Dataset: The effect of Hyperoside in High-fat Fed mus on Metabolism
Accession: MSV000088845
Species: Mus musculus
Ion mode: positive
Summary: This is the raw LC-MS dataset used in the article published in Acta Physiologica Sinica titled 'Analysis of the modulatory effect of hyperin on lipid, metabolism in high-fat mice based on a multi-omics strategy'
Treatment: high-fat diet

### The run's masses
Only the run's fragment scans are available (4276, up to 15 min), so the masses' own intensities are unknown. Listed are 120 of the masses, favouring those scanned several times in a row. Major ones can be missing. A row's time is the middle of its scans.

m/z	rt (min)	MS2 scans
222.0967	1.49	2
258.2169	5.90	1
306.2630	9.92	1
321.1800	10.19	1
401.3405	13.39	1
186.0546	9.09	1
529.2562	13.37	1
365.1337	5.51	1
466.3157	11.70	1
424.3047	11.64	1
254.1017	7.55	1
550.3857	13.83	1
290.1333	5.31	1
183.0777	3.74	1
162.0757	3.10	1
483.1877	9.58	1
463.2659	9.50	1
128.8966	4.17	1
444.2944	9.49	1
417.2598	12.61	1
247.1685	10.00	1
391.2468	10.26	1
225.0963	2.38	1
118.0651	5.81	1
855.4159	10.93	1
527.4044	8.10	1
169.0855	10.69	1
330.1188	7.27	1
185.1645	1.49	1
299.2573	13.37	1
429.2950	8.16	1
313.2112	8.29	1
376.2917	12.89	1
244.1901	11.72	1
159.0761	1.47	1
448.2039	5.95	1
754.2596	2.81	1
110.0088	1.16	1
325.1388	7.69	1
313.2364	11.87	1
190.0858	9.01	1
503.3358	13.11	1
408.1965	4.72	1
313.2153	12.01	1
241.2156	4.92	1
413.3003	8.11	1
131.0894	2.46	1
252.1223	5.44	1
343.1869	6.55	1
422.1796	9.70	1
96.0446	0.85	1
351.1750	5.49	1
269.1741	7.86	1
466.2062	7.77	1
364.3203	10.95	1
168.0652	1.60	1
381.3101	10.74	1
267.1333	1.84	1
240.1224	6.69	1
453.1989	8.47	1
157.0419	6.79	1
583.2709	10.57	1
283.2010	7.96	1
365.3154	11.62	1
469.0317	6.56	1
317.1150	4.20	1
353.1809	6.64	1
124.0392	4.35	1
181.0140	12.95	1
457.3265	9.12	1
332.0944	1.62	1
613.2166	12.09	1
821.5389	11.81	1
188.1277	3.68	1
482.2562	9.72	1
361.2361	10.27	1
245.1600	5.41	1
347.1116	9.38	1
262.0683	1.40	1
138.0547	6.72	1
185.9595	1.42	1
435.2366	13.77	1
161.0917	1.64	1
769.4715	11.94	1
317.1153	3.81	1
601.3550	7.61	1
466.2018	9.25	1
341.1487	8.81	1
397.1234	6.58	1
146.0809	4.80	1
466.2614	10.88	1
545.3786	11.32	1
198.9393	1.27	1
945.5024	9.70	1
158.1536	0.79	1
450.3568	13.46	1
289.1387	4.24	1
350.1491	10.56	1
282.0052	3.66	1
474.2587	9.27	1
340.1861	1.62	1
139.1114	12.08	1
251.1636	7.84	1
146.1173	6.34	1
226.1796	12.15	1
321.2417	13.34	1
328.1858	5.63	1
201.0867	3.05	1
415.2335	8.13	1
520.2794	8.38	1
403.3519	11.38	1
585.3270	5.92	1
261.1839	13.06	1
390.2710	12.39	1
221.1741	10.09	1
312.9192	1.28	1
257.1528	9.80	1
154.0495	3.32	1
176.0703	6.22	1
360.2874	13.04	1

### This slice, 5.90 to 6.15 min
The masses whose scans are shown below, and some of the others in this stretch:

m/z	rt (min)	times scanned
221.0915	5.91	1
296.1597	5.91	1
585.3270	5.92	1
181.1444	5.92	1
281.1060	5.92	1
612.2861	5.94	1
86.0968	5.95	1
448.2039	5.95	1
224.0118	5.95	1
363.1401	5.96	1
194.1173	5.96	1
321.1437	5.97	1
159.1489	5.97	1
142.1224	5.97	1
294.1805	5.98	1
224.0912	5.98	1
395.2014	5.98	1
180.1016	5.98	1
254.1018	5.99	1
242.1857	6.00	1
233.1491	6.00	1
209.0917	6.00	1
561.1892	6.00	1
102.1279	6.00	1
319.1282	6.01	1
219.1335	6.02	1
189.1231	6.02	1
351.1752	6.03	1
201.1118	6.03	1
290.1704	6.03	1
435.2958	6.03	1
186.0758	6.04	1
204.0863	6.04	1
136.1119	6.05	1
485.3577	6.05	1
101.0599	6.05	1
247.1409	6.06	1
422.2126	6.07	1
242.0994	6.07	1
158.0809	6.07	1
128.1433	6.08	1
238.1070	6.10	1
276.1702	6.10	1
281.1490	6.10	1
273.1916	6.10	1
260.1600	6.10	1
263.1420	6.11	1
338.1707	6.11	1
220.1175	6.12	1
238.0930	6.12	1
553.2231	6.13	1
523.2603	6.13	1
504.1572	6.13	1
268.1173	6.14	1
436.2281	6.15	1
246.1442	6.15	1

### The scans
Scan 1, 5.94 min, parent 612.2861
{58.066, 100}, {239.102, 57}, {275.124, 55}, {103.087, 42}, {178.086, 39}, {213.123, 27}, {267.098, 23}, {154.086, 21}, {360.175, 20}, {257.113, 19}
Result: Low-mass fragments fit 154.086 C8H12NO2+, 103.087 C4H11N2O+.

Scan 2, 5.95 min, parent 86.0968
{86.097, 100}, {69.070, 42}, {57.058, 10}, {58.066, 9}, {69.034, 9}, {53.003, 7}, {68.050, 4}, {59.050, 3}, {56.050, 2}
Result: Precursor loses NH3 to 69.070, C2H4 to 58.066.

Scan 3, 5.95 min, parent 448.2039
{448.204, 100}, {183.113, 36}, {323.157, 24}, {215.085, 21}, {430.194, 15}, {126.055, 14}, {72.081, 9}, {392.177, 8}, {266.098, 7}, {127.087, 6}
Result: Precursor loses H2O to 430.194. Low-mass fragments fit 127.087 C6H11N2O+, 126.055 C6H8NO2+. Tentative formulas, best first: C18H34N5O4S2+ 0.12.

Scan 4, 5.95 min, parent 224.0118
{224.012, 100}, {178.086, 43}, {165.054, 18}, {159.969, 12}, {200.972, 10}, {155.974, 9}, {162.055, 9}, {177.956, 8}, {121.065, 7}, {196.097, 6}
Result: No confident match or formula.

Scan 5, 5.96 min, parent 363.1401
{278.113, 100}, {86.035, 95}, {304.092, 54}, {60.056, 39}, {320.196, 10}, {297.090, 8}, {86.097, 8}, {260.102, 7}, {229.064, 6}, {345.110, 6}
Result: Low-mass fragments fit 86.097 C5H12N+.

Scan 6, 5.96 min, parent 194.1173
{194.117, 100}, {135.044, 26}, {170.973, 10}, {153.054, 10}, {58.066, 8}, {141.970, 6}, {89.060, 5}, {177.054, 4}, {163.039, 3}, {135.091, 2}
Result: Ion C11H16NO2+, likely [M+H]+ of C11H15NO2; structure open. Estimated probability 0.88.
Peak assignments: 194.117 = precursor; 135.044 = C8H7O2+ loss of C3H9N; 58.066 = C3H8N+

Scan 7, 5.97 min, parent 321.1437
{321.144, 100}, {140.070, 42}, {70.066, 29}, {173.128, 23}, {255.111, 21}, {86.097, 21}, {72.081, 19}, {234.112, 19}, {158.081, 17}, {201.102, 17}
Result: Ion C16H21N2O5+, likely [M+H]+ of C16H20N2O5; structure open. Estimated probability 0.88.
Peak assignments: 321.144 = precursor; 234.112 = C13H16NO3+ loss of C3H5NO2; 201.102 = C12H13N2O+; 173.128 = C8H17N2O2+; 158.081 = C7H12NO3+; 140.070 = C7H10NO2+; 86.097 = C5H12N+; 72.081 = C4H10N+; 70.066 = C4H8N+

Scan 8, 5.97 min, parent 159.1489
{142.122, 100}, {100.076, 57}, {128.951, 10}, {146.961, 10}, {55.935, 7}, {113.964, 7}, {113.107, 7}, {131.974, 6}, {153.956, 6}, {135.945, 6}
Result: Ion C8H19N2O+, likely [M+H]+ of C8H18N2O; structure open. Estimated probability 0.93.
Ranked candidates for C8H18N2O [M+H]+: N-(3-aminopropyl)pentanamide, CCCCC(=O)NCCCN (in silico) 0.05; putrescine-C4:0, CCCC(=O)NCCCCN 0.05; 5-amino-N-propylpentanamide, CCCNC(=O)CCCCN 0.03; other 0.87
Peak assignments: 142.122 = C8H16NO+ loss of NH3; 113.107 = C6H13N2+ loss of C2H6O; 100.076 = C5H10NO+ loss of C3H9N

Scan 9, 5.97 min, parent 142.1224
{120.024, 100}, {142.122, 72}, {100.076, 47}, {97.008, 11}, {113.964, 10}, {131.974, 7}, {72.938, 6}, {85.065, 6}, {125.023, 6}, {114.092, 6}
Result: Appears at about the same time as scan 8, and the two masses fit one molecule, C8H18N2O, as [M+H]+ there and [M+H-NH3]+ here. The ion is then C8H16NO+.

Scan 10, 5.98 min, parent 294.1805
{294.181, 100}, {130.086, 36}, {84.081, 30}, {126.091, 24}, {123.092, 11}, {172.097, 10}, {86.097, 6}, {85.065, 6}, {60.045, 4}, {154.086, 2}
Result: Best ion formula, uncertain: C15H24N3O3+. Estimated probability 0.71. Likely class: Carboxylic acids and derivatives.
Peak assignments: 294.181 = precursor; 172.097 = C8H14NO3+; 154.086 = C8H12NO2+; 130.086 = C6H12NO2+; 126.091 = C7H12NO+; 123.092 = C7H11N2+; 86.097 = C5H12N+; 85.065 = C5H9O+; 84.081 = C5H10N+; 60.045 = C2H6NO+

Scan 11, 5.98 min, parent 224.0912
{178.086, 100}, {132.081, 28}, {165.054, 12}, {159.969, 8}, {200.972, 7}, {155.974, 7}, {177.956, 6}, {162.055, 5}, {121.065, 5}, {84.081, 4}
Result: Ion C11H14NO4+, likely [M+H]+ of C11H13NO4; structure open. Estimated probability 0.92.
Ranked candidates for C11H13NO4 [M+H]+: 2-(carboxymethylamino)-3-phenylpropanoic acid, O=C(O)CNC(Cc1ccccc1)C(=O)O 0.48; other 0.52
Peak assignments: 178.086 = C10H12NO2+ loss of CH2O2; 165.054 = C9H9O3+ loss of C2H5NO; 162.055 = C9H8NO2+ loss of C2H6O2; 132.081 = C9H10N+ loss of C2H4O4; 121.065 = C8H9O+; 84.081 = C5H10N+

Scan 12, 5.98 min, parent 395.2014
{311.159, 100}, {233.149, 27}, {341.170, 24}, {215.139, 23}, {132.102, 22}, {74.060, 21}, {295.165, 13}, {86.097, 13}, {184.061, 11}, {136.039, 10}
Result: Best ion formula, uncertain: C16H31N2O9+. Estimated probability 0.88. Likely class: Carboxylic acids and derivatives.
Peak assignments: 341.170 = C16H25N2O6+ loss of 3 H2O; 311.159 = C15H23N2O5+; 295.165 = C15H23N2O4+; 233.149 = C10H21N2O4+; 215.139 = C10H19N2O3+; 184.061 = C8H10NO4+; 136.039 = C7H6NO2+; 132.102 = C6H14NO2+; 86.097 = C5H12N+; 74.060 = C3H8NO+

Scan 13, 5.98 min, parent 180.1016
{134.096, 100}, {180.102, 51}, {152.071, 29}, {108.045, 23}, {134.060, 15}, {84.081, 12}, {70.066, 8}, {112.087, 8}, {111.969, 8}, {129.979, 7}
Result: Ion C10H14NO2+, likely [M+H]+ of C10H13NO2; structure open. Estimated probability 0.92.
Peak assignments: 180.102 = precursor; 152.071 = C8H10NO2+ loss of C2H4; 134.096 = C9H12N+ loss of CH2O2; 134.060 = C8H8NO+ loss of C2H6O; 108.045 = C6H6NO+ loss of C4H8O; 84.081 = C5H10N+ loss of C5H4O2; 70.066 = C4H8N+

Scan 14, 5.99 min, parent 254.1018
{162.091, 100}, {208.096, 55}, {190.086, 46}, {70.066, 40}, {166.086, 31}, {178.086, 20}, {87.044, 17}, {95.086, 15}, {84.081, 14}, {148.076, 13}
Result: Ion C12H16NO5+, likely [M+H]+ of C12H15NO5; structure open. Estimated probability 0.91.
Peak assignments: 208.096 = C11H14NO3+ loss of CH2O2; 190.086 = C11H12NO2+ loss of CH2O2 + H2O; 178.086 = C10H12NO2+ loss of C2H4O3; 166.086 = C9H12NO2+ loss of C3H4O3; 162.091 = C10H12NO+ loss of C2H4O4; 148.076 = C9H10NO+; 95.086 = C7H11+; 87.044 = C4H7O2+; 84.081 = C5H10N+; 70.066 = C4H8N+

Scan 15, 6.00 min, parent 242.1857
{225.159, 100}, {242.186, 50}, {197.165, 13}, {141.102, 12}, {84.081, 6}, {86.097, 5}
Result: The ion is C12H24N3O2+. Estimated probability 0.96.
Peak assignments: 242.186 = precursor; 225.159 = C12H21N2O2+ loss of NH3; 197.165 = C11H21N2O+ loss of CH3NO; 141.102 = C7H13N2O+; 86.097 = C5H12N+; 84.081 = C5H10N+

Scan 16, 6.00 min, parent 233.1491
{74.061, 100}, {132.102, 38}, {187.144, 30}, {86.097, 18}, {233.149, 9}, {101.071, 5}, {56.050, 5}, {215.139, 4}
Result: The ion is C10H21N2O4+. Estimated probability 1.00. Likely class: Carboxylic acids and derivatives.
Peak assignments: 233.149 = precursor; 215.139 = C10H19N2O3+ loss of H2O; 187.144 = C9H19N2O2+ loss of CH2O2; 132.102 = C6H14NO2+; 101.071 = C4H9N2O+; 86.097 = C5H12N+; 74.061 = C3H8NO+; 56.050 = C3H6N+

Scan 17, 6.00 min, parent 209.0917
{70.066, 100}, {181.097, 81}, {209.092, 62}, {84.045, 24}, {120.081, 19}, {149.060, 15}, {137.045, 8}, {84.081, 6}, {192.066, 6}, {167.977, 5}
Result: The ion is C10H13N2O3+. Estimated probability 0.98.
Ranked candidates: 1,7-diazatricyclo[7.3.0.03,7]dodecane-2,6,8-trione, O=C1C2CCC(=O)N2C(=O)C2CCCN12 as [M+H]+ 0.24; Cyclo(Pro-Glu), O=C(O)CCC1NC(=O)C2CCCN2C1=O as [M+H-H2O]+ 0.06; PyroGlu-Pro, O=C1CCC(C(=O)N2CCCC2C(=O)O)N1 as [M+H-H2O]+ 0.03; other 0.67
Peak assignments: 209.092 = precursor; 192.066 = C10H10NO3+ loss of NH3; 181.097 = C9H13N2O2+ loss of CO; 149.060 = C9H9O2+ loss of CH4N2O; 120.081 = C8H10N+ loss of C2H3NO3; 84.081 = C5H10N+; 84.045 = C4H6NO+; 70.066 = C4H8N+

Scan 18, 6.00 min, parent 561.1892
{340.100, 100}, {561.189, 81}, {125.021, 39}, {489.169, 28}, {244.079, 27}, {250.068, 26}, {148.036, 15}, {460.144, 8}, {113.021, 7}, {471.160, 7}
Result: Ion C21H34N2NaO14+, likely [M+Na]+ of C21H34N2O14; structure open. Estimated probability 0.99. Likely class: Organooxygen compounds.
Ranked candidates for C21H34N2O14 [M+Na]+: CC(=O)NC1C(O)OC(CO)C(OC2OC(COC(C)=O)C(O)C(OC(C)C(=O)O)C2NC(C)=O)C1O (in silico) 0.13; (NAG)(DAM)-None, CC(=O)NC1C(OC2C(COC(C)=O)OC(O)C(NC(C)=O)C2OC(C)C(=O)O)OC(CO)C(O)C1O 0.12; (DAG)(NAM)-None, CC(=O)NC1C(OC2C(CO)OC(O)C(NC(C)=O)C2OC(C)C(=O)O)OC(COC(C)=O)C(O)C1O 0.04; other 0.71
Peak assignments: 561.189 = precursor; 489.169 = C18H30N2NaO12+ loss of C3H4O2; 340.100 = C13H19NNaO8+; 250.068 = C10H13NNaO5+; 244.079 = C8H15NNaO6+; 148.036 = C6H7NNaO2+; 125.021 = C4H6NaO3+; 113.021 = C3H6NaO3+

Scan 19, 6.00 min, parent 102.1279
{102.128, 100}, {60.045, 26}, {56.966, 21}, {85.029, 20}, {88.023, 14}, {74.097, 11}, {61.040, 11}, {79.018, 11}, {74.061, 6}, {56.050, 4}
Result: Ion C6H16N+, likely [M+H]+ of C6H15N; structure open.

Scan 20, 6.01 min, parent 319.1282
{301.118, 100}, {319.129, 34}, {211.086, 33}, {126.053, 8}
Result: Ion C16H19N2O5+, likely [M+H]+ of C16H18N2O5; structure open. Estimated probability 0.79.
Ranked candidates for C16H18N2O5 [M+H]+: 1-(9H-pyrido[3,4-b]indol-1-yl)pentane-1,2,3,4,5-pentol, OCC(O)C(O)C(O)C(O)c1nccc2c1[nH]c1ccccc12 (in silico) 0.11; OCc1cc2c([nH]c3ccccc32)c(C(O)C(O)C(O)CO)n1 0.06; 1-(1H-perimidin-2-yl)pentane-1,2,3,4,5-pentol, OCC(O)C(O)C(O)C(O)C1=Nc2cccc3cccc(c23)N1 0.04; other 0.79
Peak assignments: 319.129 = precursor; 301.118 = C16H17N2O4+ loss of H2O; 211.086 = C13H11N2O+

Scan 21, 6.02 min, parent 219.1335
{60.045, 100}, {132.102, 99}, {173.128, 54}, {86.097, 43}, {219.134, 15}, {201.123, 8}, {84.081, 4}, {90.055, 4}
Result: Putatively Serylleucine (C9H18N2O4, [M+H]+): C(C)(C)CC(NC(=O)C(N)CO)C(=O)O Isomers are not excluded.
Peak assignments: 219.134 = precursor; 201.123 = C9H17N2O3+ loss of H2O; 173.128 = C8H17N2O2+ loss of CH2O2; 132.102 = C6H14NO2+ loss of C3H5NO2; 90.055 = C3H8NO2+; 86.097 = C5H12N+; 60.045 = C2H6NO+

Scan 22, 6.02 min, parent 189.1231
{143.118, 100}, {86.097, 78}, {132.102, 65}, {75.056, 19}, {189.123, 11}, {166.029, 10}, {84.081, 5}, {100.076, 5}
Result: Ion C8H17N2O3+, likely [M+H]+ of C8H16N2O3; structure open. Estimated probability 0.95. Likely class: Carboxylic acids and derivatives.
Ranked candidates for C8H16N2O3 [M+H]+: Gly-Ile, CCC(C)C(NC(=O)CN)C(=O)O 0.15; Gly-Leu, CC(C)CC(NC(=O)CN)C(=O)O 0.12; other 0.73
Peak assignments: 189.123 = precursor; 143.118 = C7H15N2O+ loss of CH2O2; 132.102 = C6H14NO2+ loss of C2H3NO; 100.076 = C5H10NO+ loss of C3H7NO2; 86.097 = C5H12N+; 84.081 = C5H10N+; 75.056 = C2H7N2O+

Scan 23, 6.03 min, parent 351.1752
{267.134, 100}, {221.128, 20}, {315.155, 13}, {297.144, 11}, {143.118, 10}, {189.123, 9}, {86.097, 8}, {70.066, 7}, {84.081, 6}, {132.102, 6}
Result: Ion C14H27N2O8+, likely [M+H]+ of C14H26N2O8; structure open. Estimated probability 0.95. Likely class: Carboxylic acids and derivatives.
Peak assignments: 315.155 = C14H23N2O6+ loss of 2 H2O; 297.144 = C14H21N2O5+ loss of 3 H2O; 267.134 = C13H19N2O4+; 221.128 = C12H17N2O2+; 189.123 = C8H17N2O3+; 143.118 = C7H15N2O+; 132.102 = C6H14NO2+; 86.097 = C5H12N+; 84.081 = C5H10N+; 70.066 = C4H8N+

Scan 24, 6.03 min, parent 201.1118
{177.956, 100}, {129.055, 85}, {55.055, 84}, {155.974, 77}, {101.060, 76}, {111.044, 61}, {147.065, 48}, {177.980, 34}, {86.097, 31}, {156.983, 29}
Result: Possibly a dimer of the ion at 101.060. Precursor loses C6H10O4 to 55.055. Low-mass fragments fit 147.065 C6H11O4+, 129.055 C6H9O3+, 111.044 C6H7O2+, 101.060 C5H9O2+.

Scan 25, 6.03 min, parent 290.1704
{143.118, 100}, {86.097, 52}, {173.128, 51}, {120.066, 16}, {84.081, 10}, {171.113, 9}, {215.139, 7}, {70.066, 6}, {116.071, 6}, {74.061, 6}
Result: Ion C12H24N3O5+, likely [M+H]+ of C12H23N3O5; structure open. Estimated probability 0.97.
Ranked candidates for C12H23N3O5 [M+H]+: Leu-Ser-Ala, CC(C)CC(N)C(=O)NC(CO)C(=O)NC(C)C(=O)O 0.08; Ser-Leu-Ala, CC(C)CC(NC(=O)C(N)CO)C(=O)NC(C)C(=O)O 0.07; Gly-Leu-Thr, CC(C)CC(NC(=O)CN)C(=O)NC(C(=O)O)C(C)O 0.06; other 0.79
Peak assignments: 215.139 = C10H19N2O3+ loss of C2H5NO2; 173.128 = C8H17N2O2+; 171.113 = C8H15N2O2+; 143.118 = C7H15N2O+; 120.066 = C4H10NO3+; 116.071 = C5H10NO2+; 86.097 = C5H12N+; 84.081 = C5H10N+; 74.061 = C3H8NO+; 70.066 = C4H8N+

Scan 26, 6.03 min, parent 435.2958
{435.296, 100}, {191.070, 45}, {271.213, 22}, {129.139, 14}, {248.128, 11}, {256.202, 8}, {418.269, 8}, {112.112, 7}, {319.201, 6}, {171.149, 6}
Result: C23H39N4O4+ fits the precursor's mass; [M+H]+ of C23H38N4O4. Structure not assigned.
Peak assignments: 435.296 = precursor; 418.269 = C23H36N3O4+ loss of NH3; 319.201 = C18H27N2O3+; 271.213 = C13H27N4O2+; 256.202 = C13H26N3O2+; 248.128 = C14H18NO3+; 191.070 = C11H11O3+; 171.149 = C9H19N2O+; 129.139 = C7H17N2+; 112.112 = C7H14N+

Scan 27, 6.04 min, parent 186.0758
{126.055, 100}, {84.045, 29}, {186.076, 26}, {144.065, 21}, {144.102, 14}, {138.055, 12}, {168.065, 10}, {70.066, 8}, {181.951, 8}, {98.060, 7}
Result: The ion is C8H12NO4+. Estimated probability 1.00.
Peak assignments: 186.076 = precursor; 168.065 = C8H10NO3+ loss of H2O; 144.065 = C6H10NO3+ loss of C2H2O; 138.055 = C7H8NO2+ loss of CH4O2; 126.055 = C6H8NO2+ loss of C2H4O2; 98.060 = C5H8NO+ loss of C3H4O3; 84.045 = C4H6NO+; 70.066 = C4H8N+

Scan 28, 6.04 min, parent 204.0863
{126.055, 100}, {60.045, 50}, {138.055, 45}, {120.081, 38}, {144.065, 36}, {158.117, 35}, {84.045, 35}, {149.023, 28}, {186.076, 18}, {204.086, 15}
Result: The ion is C8H14NO5+. Estimated probability 1.00. Likely class: Organooxygen compounds.
Peak assignments: 204.086 = precursor; 186.076 = C8H12NO4+ loss of H2O; 144.065 = C6H10NO3+ loss of C2H4O2; 138.055 = C7H8NO2+; 126.055 = C6H8NO2+ loss of C2H6O3; 84.045 = C4H6NO+; 60.045 = C2H6NO+

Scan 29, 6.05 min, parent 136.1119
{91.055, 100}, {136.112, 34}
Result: The ion is C9H14N+. Estimated probability 1.00. Likely class: Benzene and substituted derivatives.
Peak assignments: 136.112 = precursor; 91.055 = C7H7+ loss of C2H7N

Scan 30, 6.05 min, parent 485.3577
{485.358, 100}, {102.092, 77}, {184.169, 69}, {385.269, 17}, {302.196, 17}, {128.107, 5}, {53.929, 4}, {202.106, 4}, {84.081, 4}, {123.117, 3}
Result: Ion C26H49N2O6+, likely [M+H]+ of C26H48N2O6; structure open. Estimated probability 0.99. Likely class: Piperidines.
Ranked candidates for C26H48N2O6 [M+H]+: CC1(C)CC(OC(=O)CCC(=O)OC2CC(C)(C)N(CCO)C(C)(C)C2)CC(C)(C)N1CCO 0.49; CCON1C(C)(C)CC(OC(=O)CCC(=O)OC2CC(C)(C)N(OCC)C(C)(C)C2)CC1(C)C 0.05; other 0.46
Peak assignments: 485.358 = precursor; 385.269 = C20H37N2O5+; 302.196 = C15H28NO5+; 202.106 = C9H16NO4+; 184.169 = C11H22NO+; 128.107 = C7H14NO+; 123.117 = C9H15+; 102.092 = C5H12NO+; 84.081 = C5H10N+

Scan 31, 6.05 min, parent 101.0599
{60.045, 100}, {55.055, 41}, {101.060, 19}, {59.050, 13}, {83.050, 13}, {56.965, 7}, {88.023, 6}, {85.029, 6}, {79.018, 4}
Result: Best ion formula, uncertain: C5H9O2+.

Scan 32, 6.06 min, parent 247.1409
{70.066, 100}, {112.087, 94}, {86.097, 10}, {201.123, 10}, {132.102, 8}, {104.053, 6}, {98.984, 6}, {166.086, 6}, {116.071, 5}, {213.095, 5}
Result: The ion is C12H20N2NaO2+. Another ion of the same compound would help confirm this. Estimated probability 0.90.
Peak assignments: 166.086 = C9H12NO2+ loss of C3H8NNa; 132.102 = C6H14NO2+; 116.071 = C5H10NO2+; 86.097 = C5H12N+; 70.066 = C4H8N+

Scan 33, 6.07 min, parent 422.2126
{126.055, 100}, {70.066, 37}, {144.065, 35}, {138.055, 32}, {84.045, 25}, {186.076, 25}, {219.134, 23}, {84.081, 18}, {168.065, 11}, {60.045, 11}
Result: Ion C17H32N3O9+, likely [M+H]+ of C17H31N3O9; structure open. Estimated probability 0.97.
Ranked candidates for C17H31N3O9 [M+H]+: CC(=O)NC1C(OCC(N)C(=O)NC(CC(C)C)C(=O)O)OC(CO)C(O)C1O (in silico) 0.07; CCC(C)C(NC(=O)C(N)COC1OC(CO)C(O)C(O)C1NC(C)=O)C(=O)O (in silico) 0.07; other 0.86
Peak assignments: 219.134 = C9H19N2O4+; 186.076 = C8H12NO4+; 168.065 = C8H10NO3+; 144.065 = C6H10NO3+; 138.055 = C7H8NO2+; 126.055 = C6H8NO2+; 84.081 = C5H10N+; 84.045 = C4H6NO+; 70.066 = C4H8N+; 60.045 = C2H6NO+

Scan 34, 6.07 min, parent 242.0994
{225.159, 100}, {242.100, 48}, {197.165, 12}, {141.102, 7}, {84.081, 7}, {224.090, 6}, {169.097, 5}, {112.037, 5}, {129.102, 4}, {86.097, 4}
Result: The ion is C9H17NNaO5+. Some main peaks are unassigned, so the spectrum may be mixed.

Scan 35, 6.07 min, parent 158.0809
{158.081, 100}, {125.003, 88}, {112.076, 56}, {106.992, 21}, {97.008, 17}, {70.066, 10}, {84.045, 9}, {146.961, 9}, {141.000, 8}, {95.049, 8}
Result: Ion C7H12NO3+, likely [M+H]+ of C7H11NO3; structure open.

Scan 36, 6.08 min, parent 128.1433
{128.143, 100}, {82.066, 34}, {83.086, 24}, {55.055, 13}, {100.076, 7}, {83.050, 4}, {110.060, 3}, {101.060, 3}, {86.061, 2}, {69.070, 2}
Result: Best ion formula, uncertain: C8H18N+. This spectrum alone may not be enough to confirm it.

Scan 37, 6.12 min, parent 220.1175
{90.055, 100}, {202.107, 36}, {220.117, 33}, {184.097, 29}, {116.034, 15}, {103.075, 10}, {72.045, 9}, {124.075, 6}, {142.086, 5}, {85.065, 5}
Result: pantothenic acid, C9H17NO5, [M+H]+, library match (level 2). SMILES CC(C)(CO)C(O)C(=O)NCCC(=O)O A positional isomer or stereoisomer could give the same spectrum. (Organooxygen compounds).
Peak assignments: 220.117 = precursor; 202.107 = C9H16NO4+ loss of H2O; 184.097 = C9H14NO3+ loss of 2 H2O; 142.086 = C7H12NO2+ loss of C2H6O3; 124.075 = C7H10NO+; 116.034 = C4H6NO3+; 103.075 = C5H11O2+; 90.055 = C3H8NO2+; 85.065 = C5H9O+; 72.045 = C3H6NO+

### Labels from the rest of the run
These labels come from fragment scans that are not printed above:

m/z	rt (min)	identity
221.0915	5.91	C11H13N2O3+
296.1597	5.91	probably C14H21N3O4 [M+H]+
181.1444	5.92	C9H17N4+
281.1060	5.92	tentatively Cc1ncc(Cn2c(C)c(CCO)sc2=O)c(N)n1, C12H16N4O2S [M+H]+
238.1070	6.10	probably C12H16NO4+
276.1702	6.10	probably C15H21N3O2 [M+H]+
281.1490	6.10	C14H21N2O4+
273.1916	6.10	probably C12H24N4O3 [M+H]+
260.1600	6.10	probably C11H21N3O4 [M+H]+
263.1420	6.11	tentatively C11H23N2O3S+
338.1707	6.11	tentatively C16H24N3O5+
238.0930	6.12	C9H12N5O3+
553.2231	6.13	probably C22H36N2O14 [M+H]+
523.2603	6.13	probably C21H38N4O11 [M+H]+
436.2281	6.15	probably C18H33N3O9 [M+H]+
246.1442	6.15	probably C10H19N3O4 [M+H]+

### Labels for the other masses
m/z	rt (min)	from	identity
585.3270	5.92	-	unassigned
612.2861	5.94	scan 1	unassigned
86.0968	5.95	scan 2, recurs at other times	unassigned (perhaps background, or a peak's tail)
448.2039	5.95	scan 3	unassigned
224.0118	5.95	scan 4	unassigned
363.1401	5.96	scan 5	unassigned
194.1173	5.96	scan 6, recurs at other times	probably C11H15NO2 [M+H]+ (perhaps background, or a peak's tail)
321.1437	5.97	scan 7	probably C16H20N2O5 [M+H]+
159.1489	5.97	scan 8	probably C8H18N2O [M+H]+
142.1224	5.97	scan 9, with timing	probably [M+H-NH3]+ of the molecule that gives 159.1489 (C8H18N2O)
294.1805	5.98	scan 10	tentatively C15H24N3O3+
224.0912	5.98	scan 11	probably C11H13NO4 [M+H]+
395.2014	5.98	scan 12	tentatively C16H31N2O9+
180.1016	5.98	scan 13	probably C10H13NO2 [M+H]+
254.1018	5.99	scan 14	probably C12H15NO5 [M+H]+
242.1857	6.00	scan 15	C12H24N3O2+
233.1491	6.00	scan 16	C10H21N2O4+
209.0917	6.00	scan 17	C10H13N2O3+
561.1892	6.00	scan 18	probably C21H34N2O14 [M+Na]+
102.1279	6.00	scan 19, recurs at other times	probably C6H15N [M+H]+ (perhaps background, or a peak's tail)
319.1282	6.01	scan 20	probably C16H18N2O5 [M+H]+
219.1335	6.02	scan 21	putatively Serylleucine or an isomer, C9H18N2O4 [M+H]+
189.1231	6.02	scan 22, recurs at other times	probably C8H16N2O3 [M+H]+ (perhaps background, or a peak's tail)
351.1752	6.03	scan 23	probably C14H26N2O8 [M+H]+
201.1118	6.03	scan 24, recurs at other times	unassigned (perhaps background, or a peak's tail)
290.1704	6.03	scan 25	probably C12H23N3O5 [M+H]+
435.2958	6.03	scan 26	probably C23H38N4O4 [M+H]+
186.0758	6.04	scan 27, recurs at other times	C8H12NO4+ (perhaps background, or a peak's tail)
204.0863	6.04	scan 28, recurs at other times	C8H14NO5+ (perhaps background, or a peak's tail)
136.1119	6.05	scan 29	C9H14N+
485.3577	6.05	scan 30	probably C26H48N2O6 [M+H]+
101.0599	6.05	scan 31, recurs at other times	tentatively C5H9O2+ (perhaps background, or a peak's tail)
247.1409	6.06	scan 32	probably C12H20N2NaO2+
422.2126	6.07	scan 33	probably C17H31N3O9 [M+H]+
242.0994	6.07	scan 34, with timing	probably [M+Na]+ of the molecule that gives 220.1175 (putatively pantothenic acid)
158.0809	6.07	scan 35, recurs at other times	probably C7H11NO3 [M+H]+ (perhaps background, or a peak's tail)
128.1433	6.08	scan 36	tentatively C8H18N+
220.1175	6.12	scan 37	putatively pantothenic acid, C9H17NO5 [M+H]+
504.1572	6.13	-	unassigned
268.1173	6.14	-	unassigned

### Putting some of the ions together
- At 5.97 min, 2 masses probably come from one molecule, C8H18N2O: 159.1489 [M+H]+ and 142.1224 [M+H-NH3]+.
- At 6.12 min, 2 masses probably come from one molecule, putatively pantothenic acid (C9H17NO5): 220.1175 [M+H]+ and 242.0994 [M+Na]+.